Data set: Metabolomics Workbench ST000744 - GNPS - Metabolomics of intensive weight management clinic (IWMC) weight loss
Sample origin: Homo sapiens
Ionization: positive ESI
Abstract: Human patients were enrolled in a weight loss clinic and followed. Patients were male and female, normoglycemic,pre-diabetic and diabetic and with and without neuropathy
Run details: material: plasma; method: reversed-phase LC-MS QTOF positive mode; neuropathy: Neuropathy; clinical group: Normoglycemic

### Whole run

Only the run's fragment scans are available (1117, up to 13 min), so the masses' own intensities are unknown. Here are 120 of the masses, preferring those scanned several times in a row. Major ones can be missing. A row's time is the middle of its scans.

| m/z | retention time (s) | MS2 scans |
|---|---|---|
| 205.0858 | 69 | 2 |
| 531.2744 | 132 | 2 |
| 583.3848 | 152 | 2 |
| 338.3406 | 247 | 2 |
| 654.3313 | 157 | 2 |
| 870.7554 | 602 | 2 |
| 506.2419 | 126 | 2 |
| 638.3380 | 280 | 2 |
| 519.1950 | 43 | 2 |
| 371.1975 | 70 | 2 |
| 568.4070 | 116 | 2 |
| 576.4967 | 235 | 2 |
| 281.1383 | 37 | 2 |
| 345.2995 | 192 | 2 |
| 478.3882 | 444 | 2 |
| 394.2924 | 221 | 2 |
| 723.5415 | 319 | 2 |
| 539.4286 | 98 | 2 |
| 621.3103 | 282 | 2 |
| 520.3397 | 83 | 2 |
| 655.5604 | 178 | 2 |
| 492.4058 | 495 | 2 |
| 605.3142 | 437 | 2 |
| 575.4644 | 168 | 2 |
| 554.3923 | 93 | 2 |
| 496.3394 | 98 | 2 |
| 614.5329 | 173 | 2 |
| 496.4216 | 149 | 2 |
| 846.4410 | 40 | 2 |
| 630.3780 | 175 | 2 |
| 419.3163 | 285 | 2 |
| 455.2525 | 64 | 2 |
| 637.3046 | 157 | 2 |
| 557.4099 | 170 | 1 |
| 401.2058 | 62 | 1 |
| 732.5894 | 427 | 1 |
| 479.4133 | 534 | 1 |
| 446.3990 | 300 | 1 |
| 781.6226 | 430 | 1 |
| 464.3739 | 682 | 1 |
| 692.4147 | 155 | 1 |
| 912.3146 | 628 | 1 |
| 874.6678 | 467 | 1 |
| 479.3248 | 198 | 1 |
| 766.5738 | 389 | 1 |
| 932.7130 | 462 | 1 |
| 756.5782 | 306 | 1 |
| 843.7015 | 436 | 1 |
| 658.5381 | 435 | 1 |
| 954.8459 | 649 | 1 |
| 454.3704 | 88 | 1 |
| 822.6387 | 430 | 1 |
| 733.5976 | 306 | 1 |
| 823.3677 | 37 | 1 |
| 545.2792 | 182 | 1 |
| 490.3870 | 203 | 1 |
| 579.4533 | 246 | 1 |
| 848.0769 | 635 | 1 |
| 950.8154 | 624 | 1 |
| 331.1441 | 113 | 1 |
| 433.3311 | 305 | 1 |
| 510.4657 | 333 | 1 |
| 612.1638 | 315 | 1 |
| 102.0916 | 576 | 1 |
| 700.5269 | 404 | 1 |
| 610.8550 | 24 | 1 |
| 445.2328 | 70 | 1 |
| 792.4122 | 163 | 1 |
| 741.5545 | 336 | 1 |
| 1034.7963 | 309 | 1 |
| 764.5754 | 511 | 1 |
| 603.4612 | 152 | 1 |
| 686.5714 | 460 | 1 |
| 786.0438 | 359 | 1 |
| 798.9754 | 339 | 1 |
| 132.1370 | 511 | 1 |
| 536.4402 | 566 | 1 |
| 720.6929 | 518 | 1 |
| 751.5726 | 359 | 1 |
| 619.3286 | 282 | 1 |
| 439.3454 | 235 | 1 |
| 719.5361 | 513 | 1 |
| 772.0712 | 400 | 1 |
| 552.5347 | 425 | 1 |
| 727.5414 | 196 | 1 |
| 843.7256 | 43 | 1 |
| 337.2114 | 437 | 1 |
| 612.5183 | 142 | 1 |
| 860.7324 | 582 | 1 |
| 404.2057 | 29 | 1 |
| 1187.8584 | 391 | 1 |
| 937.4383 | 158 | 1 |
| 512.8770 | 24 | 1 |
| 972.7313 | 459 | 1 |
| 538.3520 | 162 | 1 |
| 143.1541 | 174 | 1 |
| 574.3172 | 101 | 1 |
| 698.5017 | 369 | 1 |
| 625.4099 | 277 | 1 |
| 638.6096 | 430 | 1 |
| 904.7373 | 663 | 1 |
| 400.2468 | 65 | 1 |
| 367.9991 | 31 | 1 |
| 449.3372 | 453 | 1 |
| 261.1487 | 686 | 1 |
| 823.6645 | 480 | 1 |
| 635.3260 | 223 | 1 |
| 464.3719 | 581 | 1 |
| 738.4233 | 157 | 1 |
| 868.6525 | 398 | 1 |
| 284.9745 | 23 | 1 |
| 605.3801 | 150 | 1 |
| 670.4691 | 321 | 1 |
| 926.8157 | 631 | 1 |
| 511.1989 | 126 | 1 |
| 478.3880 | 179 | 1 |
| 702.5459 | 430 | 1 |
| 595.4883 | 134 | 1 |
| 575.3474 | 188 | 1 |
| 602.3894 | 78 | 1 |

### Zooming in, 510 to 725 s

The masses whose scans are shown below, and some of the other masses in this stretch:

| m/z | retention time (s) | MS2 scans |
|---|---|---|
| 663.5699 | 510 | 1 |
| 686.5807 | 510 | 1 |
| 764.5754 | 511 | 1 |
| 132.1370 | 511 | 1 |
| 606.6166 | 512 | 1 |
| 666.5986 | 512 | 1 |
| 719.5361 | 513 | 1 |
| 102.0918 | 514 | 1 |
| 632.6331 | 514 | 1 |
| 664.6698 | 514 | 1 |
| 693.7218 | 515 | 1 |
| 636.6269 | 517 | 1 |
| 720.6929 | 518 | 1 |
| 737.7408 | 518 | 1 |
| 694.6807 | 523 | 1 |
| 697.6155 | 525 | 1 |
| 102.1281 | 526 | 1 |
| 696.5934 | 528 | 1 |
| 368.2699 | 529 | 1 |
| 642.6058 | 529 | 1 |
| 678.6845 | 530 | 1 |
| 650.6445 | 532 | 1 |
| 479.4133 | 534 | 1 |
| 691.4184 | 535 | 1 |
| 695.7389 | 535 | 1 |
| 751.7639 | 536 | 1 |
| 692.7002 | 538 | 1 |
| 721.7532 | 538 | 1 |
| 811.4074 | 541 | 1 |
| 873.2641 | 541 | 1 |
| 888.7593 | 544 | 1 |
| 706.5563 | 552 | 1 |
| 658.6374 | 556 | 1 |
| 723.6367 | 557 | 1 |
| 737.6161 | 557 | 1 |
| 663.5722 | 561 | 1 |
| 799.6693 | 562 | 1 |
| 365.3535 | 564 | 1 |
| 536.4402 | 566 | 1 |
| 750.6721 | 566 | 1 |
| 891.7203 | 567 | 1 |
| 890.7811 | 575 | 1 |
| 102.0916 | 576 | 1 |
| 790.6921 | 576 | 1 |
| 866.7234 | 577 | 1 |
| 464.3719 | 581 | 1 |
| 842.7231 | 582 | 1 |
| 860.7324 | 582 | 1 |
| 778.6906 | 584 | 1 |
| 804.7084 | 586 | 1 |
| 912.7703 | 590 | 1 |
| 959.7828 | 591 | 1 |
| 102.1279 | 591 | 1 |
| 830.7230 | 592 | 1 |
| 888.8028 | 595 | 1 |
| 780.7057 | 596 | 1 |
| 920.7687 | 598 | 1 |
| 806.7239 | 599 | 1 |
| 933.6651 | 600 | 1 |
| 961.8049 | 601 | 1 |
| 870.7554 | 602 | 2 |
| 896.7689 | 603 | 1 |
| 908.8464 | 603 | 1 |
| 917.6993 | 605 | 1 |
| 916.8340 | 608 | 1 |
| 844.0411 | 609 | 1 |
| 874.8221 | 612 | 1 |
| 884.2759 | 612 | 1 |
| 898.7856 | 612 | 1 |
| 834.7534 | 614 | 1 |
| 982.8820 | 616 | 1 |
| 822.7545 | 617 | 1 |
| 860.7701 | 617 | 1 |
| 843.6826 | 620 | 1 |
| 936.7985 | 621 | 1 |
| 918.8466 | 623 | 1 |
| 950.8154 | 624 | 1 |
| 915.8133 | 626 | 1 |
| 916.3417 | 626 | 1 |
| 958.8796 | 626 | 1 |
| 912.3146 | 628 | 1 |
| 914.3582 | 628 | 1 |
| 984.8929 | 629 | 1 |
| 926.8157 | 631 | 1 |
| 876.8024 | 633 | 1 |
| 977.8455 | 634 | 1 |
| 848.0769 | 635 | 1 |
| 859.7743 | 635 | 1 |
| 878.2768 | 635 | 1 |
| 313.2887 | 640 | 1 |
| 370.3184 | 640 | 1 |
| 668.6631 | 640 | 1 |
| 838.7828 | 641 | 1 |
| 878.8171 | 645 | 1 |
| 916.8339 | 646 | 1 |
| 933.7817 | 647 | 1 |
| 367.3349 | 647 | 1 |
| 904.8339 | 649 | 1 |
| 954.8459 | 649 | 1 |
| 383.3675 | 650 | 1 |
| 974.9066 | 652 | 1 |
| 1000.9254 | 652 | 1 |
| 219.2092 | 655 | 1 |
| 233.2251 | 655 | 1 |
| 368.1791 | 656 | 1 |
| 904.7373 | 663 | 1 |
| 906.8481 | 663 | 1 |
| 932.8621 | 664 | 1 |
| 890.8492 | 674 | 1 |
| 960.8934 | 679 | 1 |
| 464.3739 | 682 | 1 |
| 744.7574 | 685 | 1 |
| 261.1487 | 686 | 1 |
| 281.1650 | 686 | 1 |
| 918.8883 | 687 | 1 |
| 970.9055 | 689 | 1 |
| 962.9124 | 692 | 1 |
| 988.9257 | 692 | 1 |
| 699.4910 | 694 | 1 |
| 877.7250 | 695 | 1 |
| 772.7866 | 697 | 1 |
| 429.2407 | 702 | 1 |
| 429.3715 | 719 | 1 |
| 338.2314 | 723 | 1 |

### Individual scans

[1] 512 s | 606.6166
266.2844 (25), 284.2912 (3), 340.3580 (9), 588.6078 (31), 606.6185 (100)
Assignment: Composition C40H80NO2+; not identified further.
Fragment ions:
266.2844 = C18H36N+
340.3580 = C22H46NO+
588.6078 = C40H78NO+ loss of H2O
606.6185 = C40H80NO2+ (precursor)

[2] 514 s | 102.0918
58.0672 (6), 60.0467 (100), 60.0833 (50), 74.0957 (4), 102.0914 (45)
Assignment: Best ion formula, uncertain: C5H12NO+.

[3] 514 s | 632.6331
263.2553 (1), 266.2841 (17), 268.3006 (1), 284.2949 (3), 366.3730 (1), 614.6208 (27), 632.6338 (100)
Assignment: Composition C42H82NO2+; not identified further.
Fragment ions:
266.2841 = C18H36N+
268.3006 = C18H38N+
284.2949 = C18H38NO+
366.3730 = C24H48NO+
614.6208 = C42H80NO+ loss of H2O
632.6338 = C42H82NO2+ (precursor)

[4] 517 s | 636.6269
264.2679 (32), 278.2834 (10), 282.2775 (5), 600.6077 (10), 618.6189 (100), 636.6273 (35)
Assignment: Fragments are those of a ceramide. Mass fits Cer 41:1;O2, C41H81NO3, as [M+H]+. Only the total of carbons and double bonds is known.
Fragment ions:
264.2679 = C18H34N+
278.2834 = C19H36N+
282.2775 = C18H36NO+
600.6077 = C41H78NO+ loss of 2 H2O
618.6189 = C41H80NO2+ loss of H2O
636.6273 = C41H82NO3+ (precursor)

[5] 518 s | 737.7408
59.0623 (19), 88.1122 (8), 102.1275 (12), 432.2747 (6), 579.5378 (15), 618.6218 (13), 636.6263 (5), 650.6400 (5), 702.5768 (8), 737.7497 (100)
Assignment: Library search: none. Formula: undetermined. Low-mass fragments fit 102.1275 C6H16N+, 88.1122 C5H14N+.

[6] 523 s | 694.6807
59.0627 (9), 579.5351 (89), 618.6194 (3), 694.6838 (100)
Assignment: Likely inorganic or metal-containing ion.

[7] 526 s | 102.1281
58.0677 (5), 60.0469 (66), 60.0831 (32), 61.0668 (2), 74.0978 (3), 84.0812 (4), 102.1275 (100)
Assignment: Best ion formula, uncertain: C6H16N+.

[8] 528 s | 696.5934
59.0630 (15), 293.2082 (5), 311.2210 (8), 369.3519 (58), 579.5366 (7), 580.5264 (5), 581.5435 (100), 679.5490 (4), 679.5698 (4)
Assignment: Composition C45H78NO4+; not identified further. This scan alone may not settle the call.

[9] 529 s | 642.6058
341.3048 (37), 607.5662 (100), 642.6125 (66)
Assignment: Lipid: DG 18:0_18:0 (C39H76O5, [M+NH4]+).
Fragment ions:
341.3048 = C21H41O3+
607.5662 = C39H75O4+ loss of H2O + NH3

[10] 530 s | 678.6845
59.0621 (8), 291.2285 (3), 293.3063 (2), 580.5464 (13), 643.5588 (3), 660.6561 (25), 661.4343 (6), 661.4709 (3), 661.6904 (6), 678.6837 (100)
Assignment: Likely inorganic or metal-containing ion. This scan alone may not settle the call.

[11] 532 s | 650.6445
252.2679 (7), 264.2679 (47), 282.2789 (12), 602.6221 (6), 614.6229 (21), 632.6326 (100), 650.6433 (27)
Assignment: The fragments point to ceramide: Cer 18:1;O2/24:0, C42H83NO3, [M+H]+.
Fragment ions:
252.2679 = C17H34N+
264.2679 = C18H34N+
282.2789 = C18H36NO+
602.6221 = C41H80NO+ loss of CH4O2
614.6229 = C42H80NO+ loss of 2 H2O
632.6326 = C42H82NO2+ loss of H2O
650.6433 = C42H84NO3+ (precursor)

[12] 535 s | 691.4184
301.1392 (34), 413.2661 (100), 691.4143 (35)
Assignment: Best ion formula, uncertain: C40H60NaO8+.
Fragment ions:
301.1392 = C16H22NaO4+
691.4143 = C40H60NaO8+ (precursor)

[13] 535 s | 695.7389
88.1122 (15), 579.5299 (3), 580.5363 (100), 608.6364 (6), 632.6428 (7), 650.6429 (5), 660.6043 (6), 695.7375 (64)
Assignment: Likely inorganic or metal-containing ion.

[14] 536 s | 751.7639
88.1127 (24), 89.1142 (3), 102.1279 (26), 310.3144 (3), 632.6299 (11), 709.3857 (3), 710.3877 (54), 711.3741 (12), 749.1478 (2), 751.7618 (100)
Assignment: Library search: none. Formula: undetermined. Low-mass fragments fit 102.1279 C6H16N+, 88.1127 C5H14N+.

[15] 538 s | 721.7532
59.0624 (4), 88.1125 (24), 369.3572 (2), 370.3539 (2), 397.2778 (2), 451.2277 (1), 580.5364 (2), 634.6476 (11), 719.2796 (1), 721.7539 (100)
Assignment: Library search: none. Candidate ion formulas, none certain: C47H97N2O2+ 0.27. Low-mass fragments fit 88.1125 C5H14N+.

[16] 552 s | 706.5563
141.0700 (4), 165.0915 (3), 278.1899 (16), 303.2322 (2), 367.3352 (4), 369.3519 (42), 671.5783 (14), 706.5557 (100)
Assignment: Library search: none. Formula: undetermined. Low-mass fragments fit 165.0915 C10H13O2+, 141.0700 C11H9+.

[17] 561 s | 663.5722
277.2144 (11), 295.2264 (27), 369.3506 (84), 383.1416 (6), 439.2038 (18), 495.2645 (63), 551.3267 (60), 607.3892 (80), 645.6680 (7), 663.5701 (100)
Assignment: Likely formula C45H74O3 ([M+H]+, ion C45H75O3+).

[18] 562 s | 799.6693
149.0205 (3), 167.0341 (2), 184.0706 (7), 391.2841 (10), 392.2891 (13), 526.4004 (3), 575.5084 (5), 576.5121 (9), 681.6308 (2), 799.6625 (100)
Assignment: Best ion formula, uncertain: C46H92N2O6P+.

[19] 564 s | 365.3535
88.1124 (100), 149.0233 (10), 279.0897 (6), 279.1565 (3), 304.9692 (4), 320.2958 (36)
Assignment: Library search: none. Candidate ion formulas, none certain: C23H45N2O+ 0.32. Mass differences fit C2H7N to 320.2958. Low-mass fragments fit 88.1124 C5H14N+.

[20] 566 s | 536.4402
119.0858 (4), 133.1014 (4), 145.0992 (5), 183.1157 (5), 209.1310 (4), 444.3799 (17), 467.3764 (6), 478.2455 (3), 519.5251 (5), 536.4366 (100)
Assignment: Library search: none. Formula: undetermined. Low-mass fragments fit 133.1014 C10H13+, 119.0858 C9H11+.

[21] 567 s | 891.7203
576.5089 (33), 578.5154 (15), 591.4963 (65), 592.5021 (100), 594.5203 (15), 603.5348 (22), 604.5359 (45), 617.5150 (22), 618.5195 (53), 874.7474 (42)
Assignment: Best ion formula, uncertain: C57H96NO6+.

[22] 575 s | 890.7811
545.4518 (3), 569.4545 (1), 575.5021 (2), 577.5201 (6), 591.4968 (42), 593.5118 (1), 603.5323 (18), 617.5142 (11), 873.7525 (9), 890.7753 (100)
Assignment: Best ion formula, uncertain: C55H104NO7+.
Fragment ions:
575.5021 = C37H67O4+
577.5201 = C37H69O4+
591.4968 = C37H67O5+
603.5323 = C39H71O4+
617.5142 = C39H69O5+
873.7525 = C55H101O7+ loss of NH3
890.7753 = C55H104NO7+ (precursor)

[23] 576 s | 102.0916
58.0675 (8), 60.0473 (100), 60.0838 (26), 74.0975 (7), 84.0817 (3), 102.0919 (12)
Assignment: Best ion formula, uncertain: C5H12NO+. Some main peaks are unassigned, so the spectrum may be mixed.

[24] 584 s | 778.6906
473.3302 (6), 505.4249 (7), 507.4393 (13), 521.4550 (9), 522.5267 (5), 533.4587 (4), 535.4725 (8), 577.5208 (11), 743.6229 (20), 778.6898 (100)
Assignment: Composition C48H92NO6+; not identified further.
Fragment ions:
505.4249 = C32H57O4+
507.4393 = C32H59O4+
521.4550 = C33H61O4+
522.5267 = C34H68NO2+
533.4587 = C34H61O4+
535.4725 = C34H63O4+
577.5208 = C37H69O4+
778.6898 = C48H92NO6+ (precursor)

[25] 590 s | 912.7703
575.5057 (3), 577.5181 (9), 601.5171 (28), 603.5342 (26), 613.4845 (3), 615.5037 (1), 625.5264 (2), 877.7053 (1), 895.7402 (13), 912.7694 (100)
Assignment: Best ion formula, uncertain: C57H102NO7+.
Fragment ions:
577.5181 = C37H69O4+
601.5171 = C39H69O4+
603.5342 = C39H71O4+
613.4845 = C39H65O5+
895.7402 = C57H99O7+ loss of NH3
912.7694 = C57H102NO7+ (precursor)

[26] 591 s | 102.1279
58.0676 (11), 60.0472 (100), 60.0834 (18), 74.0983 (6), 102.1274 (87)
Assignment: Best ion formula, uncertain: C6H16N+. Some main peaks are unassigned, so the spectrum may be mixed.

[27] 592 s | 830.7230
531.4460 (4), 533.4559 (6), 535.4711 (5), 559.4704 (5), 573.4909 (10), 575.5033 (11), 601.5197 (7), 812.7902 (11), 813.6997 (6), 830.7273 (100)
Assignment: Composition C52H96NO6+; not identified further.
Fragment ions:
533.4559 = C34H61O4+
535.4711 = C34H63O4+
559.4704 = C36H63O4+
575.5033 = C37H67O4+
601.5197 = C39H69O4+
813.6997 = C52H93O6+ loss of NH3
830.7273 = C52H96NO6+ (precursor)

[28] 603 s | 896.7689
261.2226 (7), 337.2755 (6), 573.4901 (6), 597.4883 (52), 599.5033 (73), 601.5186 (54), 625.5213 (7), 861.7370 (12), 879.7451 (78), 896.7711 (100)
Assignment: triacylglycerol; TG 54:6; C57H98O6; [M+NH4]+.
Fragment ions:
573.4901 = C37H65O4+
597.4883 = C39H65O4+
599.5033 = C39H67O4+
601.5186 = C39H69O4+
625.5213 = C41H69O4+
861.7370 = C57H97O5+ loss of H2O + NH3
879.7451 = C57H99O6+ loss of NH3
896.7711 = C57H102NO6+ (precursor)

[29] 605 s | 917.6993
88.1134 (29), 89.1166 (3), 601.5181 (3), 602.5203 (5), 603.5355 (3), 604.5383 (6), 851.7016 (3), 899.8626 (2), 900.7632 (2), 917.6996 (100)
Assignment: Appears at about the same time as scan 28, and the two masses fit one molecule, C57H98O6, as [M+NH4]+ there and [M+K]+ here. That would make the ion C57H98KO6+.

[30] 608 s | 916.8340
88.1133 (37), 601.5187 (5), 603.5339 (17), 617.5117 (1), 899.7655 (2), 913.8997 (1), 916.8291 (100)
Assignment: Composition C58H110NO6+; not identified further. This scan alone may not settle the call.

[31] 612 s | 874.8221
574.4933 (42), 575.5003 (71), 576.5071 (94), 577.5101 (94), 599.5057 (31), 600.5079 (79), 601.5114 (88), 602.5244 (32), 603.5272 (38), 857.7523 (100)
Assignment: Best ion formula, uncertain: C56H108NO5+.

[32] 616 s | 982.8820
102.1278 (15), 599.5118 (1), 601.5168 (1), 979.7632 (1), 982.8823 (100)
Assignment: Best ion formula, uncertain: C63H116NO6+. This scan alone may not settle the call.
Fragment ions:
601.5168 = C39H69O4+
982.8823 = C63H116NO6+ (precursor)

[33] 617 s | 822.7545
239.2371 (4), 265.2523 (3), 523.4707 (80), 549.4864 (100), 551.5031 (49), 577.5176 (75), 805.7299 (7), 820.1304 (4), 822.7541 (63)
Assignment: triacylglycerol; TG 48:1; C51H96O6; [M+NH4]+. Sum composition; the individual chains are not resolved.
Fragment ions:
523.4707 = C33H63O4+
549.4864 = C35H65O4+
551.5031 = C35H67O4+
577.5176 = C37H69O4+
805.7299 = C51H97O6+ loss of NH3
822.7541 = C51H100NO6+ (precursor)

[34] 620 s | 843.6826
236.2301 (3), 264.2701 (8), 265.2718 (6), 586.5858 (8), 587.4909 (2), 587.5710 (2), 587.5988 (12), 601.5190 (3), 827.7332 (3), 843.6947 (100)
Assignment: Appears at about the same time as scan 33, and the two masses fit one molecule, C51H96O6, as [M+NH4]+ there and [M+K]+ here. So this ion is probably C51H96KO6+.

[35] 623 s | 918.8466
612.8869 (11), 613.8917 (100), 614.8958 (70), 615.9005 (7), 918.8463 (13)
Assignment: Best ion formula, uncertain: C58H112NO6+. This scan alone may not settle the call. Some main peaks are unassigned, so the spectrum may be mixed.

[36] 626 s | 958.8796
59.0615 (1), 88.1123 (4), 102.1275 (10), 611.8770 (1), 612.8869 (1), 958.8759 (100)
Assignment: Best ion formula, uncertain: C61H116NO6+.

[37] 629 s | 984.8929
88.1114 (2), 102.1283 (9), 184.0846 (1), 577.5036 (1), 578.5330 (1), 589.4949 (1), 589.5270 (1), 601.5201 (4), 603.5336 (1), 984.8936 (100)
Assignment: Best ion formula, uncertain: C63H118NO6+.
Fragment ions:
577.5036 = C36H67NO4+•
601.5201 = C39H69O4+
603.5336 = C39H71O4+
984.8936 = C63H118NO6+ (precursor)

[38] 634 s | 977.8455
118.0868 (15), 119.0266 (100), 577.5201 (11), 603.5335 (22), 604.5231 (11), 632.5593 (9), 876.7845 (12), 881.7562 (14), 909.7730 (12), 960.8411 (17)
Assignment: Best ion formula, uncertain: C62H114NaO6+. This ion alone may not settle the call.

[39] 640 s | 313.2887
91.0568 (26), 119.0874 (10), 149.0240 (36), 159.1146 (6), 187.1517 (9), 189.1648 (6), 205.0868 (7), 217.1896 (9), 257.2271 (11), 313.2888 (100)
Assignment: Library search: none. Formula: undetermined. Mass differences fit C4H8 to 257.2271.

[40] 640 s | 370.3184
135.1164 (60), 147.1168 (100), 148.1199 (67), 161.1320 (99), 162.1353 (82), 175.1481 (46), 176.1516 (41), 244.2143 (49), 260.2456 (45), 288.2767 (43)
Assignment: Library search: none. Formula: undetermined. Low-mass fragments fit 161.1320 C12H17+, 147.1168 C11H15+, 135.1164 C10H15+.

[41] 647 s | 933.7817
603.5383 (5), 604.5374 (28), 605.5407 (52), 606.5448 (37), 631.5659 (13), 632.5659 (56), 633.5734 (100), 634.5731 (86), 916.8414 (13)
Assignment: Best ion formula, uncertain: C59H106NaO6+. This ion alone may not settle the call.

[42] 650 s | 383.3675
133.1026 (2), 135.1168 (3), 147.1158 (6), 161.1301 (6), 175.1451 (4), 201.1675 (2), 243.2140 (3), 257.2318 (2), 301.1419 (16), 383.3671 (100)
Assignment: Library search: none. Formula: undetermined. Low-mass fragments fit 147.1158 C11H15+, 135.1168 C10H15+.

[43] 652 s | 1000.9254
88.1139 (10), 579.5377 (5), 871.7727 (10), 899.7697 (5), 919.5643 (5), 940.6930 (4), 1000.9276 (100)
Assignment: Best ion formula, uncertain: C64H122NO6+.

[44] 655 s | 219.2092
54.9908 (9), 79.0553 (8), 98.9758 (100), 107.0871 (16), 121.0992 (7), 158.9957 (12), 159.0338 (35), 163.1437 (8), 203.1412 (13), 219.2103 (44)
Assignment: Best ion formula, uncertain: C16H27+. This spectrum alone may not be enough to confirm it. Some main peaks are unassigned, so the spectrum may be mixed.

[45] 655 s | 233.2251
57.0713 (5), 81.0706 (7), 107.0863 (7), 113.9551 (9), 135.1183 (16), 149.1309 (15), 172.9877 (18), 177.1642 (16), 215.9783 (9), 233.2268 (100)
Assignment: Best ion formula, uncertain: C17H29+. This spectrum alone may not be enough to confirm it.

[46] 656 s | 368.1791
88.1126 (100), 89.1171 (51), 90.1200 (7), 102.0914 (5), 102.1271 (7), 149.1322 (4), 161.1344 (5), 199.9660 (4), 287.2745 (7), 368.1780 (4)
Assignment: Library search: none. Formula: undetermined. Low-mass fragments fit 102.1271 C6H16N+, 102.0914 C5H12NO+, 88.1126 C5H14N+.

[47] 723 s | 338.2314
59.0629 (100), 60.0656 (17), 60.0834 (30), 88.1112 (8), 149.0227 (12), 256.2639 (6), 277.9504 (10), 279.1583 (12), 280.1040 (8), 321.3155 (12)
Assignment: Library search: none. Formula: undetermined. Mass differences fit C3H9N to 279.1583. Low-mass fragments fit 88.1112 C5H14N+.

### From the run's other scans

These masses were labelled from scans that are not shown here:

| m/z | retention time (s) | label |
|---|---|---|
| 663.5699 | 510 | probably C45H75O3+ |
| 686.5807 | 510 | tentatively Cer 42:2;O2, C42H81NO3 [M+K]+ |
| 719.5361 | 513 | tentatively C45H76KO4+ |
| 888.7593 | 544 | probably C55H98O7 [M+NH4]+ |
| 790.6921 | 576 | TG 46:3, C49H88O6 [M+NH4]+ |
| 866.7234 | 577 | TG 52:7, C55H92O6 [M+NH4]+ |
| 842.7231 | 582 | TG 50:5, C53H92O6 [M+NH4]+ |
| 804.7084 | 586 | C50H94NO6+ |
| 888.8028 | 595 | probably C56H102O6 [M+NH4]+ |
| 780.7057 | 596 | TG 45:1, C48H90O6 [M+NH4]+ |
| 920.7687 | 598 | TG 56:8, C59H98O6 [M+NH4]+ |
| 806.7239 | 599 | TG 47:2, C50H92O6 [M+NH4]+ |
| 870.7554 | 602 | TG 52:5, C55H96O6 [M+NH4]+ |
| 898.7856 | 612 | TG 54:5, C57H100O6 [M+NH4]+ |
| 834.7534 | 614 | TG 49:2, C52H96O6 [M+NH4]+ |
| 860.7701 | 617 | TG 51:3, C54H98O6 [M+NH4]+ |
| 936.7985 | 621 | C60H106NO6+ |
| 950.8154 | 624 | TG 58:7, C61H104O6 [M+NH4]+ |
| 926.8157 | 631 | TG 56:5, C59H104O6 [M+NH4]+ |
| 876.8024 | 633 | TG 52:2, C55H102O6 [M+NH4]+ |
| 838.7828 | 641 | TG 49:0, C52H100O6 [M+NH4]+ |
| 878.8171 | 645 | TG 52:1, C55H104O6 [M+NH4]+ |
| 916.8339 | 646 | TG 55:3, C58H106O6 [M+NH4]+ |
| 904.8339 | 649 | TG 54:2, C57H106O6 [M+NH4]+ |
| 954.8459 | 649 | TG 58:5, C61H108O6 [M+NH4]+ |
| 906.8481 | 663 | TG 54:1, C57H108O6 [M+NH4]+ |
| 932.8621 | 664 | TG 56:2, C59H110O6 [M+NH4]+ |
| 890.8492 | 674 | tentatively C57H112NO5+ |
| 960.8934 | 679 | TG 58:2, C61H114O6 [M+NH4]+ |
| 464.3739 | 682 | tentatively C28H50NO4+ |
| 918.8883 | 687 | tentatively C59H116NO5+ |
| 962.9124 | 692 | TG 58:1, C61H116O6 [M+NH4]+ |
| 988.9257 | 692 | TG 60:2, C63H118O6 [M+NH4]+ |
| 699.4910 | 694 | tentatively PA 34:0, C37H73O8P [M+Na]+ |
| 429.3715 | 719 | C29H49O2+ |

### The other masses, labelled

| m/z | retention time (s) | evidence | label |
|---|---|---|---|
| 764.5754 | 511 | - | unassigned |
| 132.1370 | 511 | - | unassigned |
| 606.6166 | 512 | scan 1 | C40H80NO2+ |
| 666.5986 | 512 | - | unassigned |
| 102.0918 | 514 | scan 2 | tentatively C5H12NO+ |
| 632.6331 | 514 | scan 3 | C42H82NO2+ |
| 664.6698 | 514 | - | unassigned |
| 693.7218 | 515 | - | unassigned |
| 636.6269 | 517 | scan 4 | Cer 41:1;O2, C41H81NO3 [M+H]+ |
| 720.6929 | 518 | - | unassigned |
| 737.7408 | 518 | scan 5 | unassigned |
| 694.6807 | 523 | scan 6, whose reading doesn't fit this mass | unassigned |
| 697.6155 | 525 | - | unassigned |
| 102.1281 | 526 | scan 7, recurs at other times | tentatively C6H16N+ (perhaps background, or a peak's tail) |
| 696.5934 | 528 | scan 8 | probably C45H78NO4+ |
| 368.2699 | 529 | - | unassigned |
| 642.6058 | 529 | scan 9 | DG 18:0_18:0, C39H76O5 [M+NH4]+ |
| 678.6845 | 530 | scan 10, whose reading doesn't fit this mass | unassigned |
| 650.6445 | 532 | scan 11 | Cer 18:1;O2/24:0, C42H83NO3 [M+H]+ |
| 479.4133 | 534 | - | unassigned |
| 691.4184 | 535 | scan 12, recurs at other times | tentatively C40H60NaO8+ (perhaps background, or a peak's tail) |
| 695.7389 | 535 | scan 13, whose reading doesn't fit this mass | unassigned |
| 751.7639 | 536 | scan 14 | unassigned |
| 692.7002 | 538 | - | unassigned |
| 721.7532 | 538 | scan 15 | unassigned |
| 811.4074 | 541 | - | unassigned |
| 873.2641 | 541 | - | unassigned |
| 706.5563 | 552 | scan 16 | unassigned |
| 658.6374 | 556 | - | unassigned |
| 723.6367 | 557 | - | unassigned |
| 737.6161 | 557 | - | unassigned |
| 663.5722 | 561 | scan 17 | probably C45H74O3 [M+H]+ |
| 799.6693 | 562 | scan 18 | tentatively C46H92N2O6P+ |
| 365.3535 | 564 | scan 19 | unassigned |
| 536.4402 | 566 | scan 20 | unassigned |
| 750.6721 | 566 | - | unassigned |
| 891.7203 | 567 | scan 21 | perhaps an isotope peak of C57H96NO6+ |
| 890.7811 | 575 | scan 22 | tentatively C55H104NO7+ |
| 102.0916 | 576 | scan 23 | tentatively C5H12NO+ (the spectrum may be mixed) |
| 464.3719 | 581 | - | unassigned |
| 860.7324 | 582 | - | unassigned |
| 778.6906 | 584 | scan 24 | C48H92NO6+ |
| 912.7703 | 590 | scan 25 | tentatively C57H102NO7+ |
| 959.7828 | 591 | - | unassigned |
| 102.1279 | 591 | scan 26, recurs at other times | tentatively C6H16N+ (the spectrum may be mixed) (perhaps background, or a peak's tail) |
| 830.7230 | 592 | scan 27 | C52H96NO6+ |
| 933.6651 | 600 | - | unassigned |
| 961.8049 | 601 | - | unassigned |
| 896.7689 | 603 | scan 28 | TG 54:6, C57H98O6 [M+NH4]+ |
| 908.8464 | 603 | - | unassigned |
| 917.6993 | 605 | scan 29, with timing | probably [M+K]+ of the molecule that gives 896.7689 (TG 54:6) |
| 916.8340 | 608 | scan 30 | probably C58H110NO6+ |
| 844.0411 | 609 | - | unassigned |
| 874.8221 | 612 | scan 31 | tentatively C56H108NO5+ |
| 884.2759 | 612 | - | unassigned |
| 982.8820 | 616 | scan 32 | tentatively C63H116NO6+ |
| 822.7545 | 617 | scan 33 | TG 48:1, C51H96O6 [M+NH4]+ |
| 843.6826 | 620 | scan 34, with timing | probably [M+K]+ of the molecule that gives 822.7545 (TG 48:1) |
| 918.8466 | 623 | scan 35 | tentatively C58H112NO6+ (the spectrum may be mixed) |
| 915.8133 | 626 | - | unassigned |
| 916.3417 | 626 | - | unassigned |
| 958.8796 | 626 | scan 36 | tentatively C61H116NO6+ |
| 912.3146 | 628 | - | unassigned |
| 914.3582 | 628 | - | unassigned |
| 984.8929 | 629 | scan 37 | tentatively C63H118NO6+ |
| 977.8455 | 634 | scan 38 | tentatively C62H114NaO6+ |
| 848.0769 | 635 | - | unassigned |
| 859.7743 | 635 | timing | probably [M+H]+ of the molecule that gives 876.8024 (TG 52:2) |
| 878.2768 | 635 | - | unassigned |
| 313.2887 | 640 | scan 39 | unassigned |
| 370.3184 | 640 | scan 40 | unassigned |
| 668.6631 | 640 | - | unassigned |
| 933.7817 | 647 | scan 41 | tentatively C59H106NaO6+ |
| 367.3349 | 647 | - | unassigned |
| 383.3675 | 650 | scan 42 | unassigned |
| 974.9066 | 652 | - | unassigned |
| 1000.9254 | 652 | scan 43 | tentatively C64H122NO6+ |
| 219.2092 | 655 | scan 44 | tentatively C16H27+ (the spectrum may be mixed) |
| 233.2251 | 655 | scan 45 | tentatively C17H29+ |
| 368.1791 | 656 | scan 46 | unassigned |
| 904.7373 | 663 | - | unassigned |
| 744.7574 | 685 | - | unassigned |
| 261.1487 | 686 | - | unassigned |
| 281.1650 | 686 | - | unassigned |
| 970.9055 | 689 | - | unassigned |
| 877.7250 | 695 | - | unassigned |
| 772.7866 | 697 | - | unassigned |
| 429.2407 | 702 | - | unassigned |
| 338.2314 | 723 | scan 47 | unassigned |

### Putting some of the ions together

- At 603 s, 2 masses probably come from one molecule, TG 54:6 (C57H98O6): 896.7689 [M+NH4]+ and 917.6993 [M+K]+.
- At 617 s, 2 masses probably come from one molecule, TG 48:1 (C51H96O6): 822.7545 [M+NH4]+ and 843.6826 [M+K]+.
- At 633 s, 2 masses probably come from one molecule, TG 52:2 (C55H102O6): 876.8024 [M+NH4]+ and 859.7743 [M+H]+.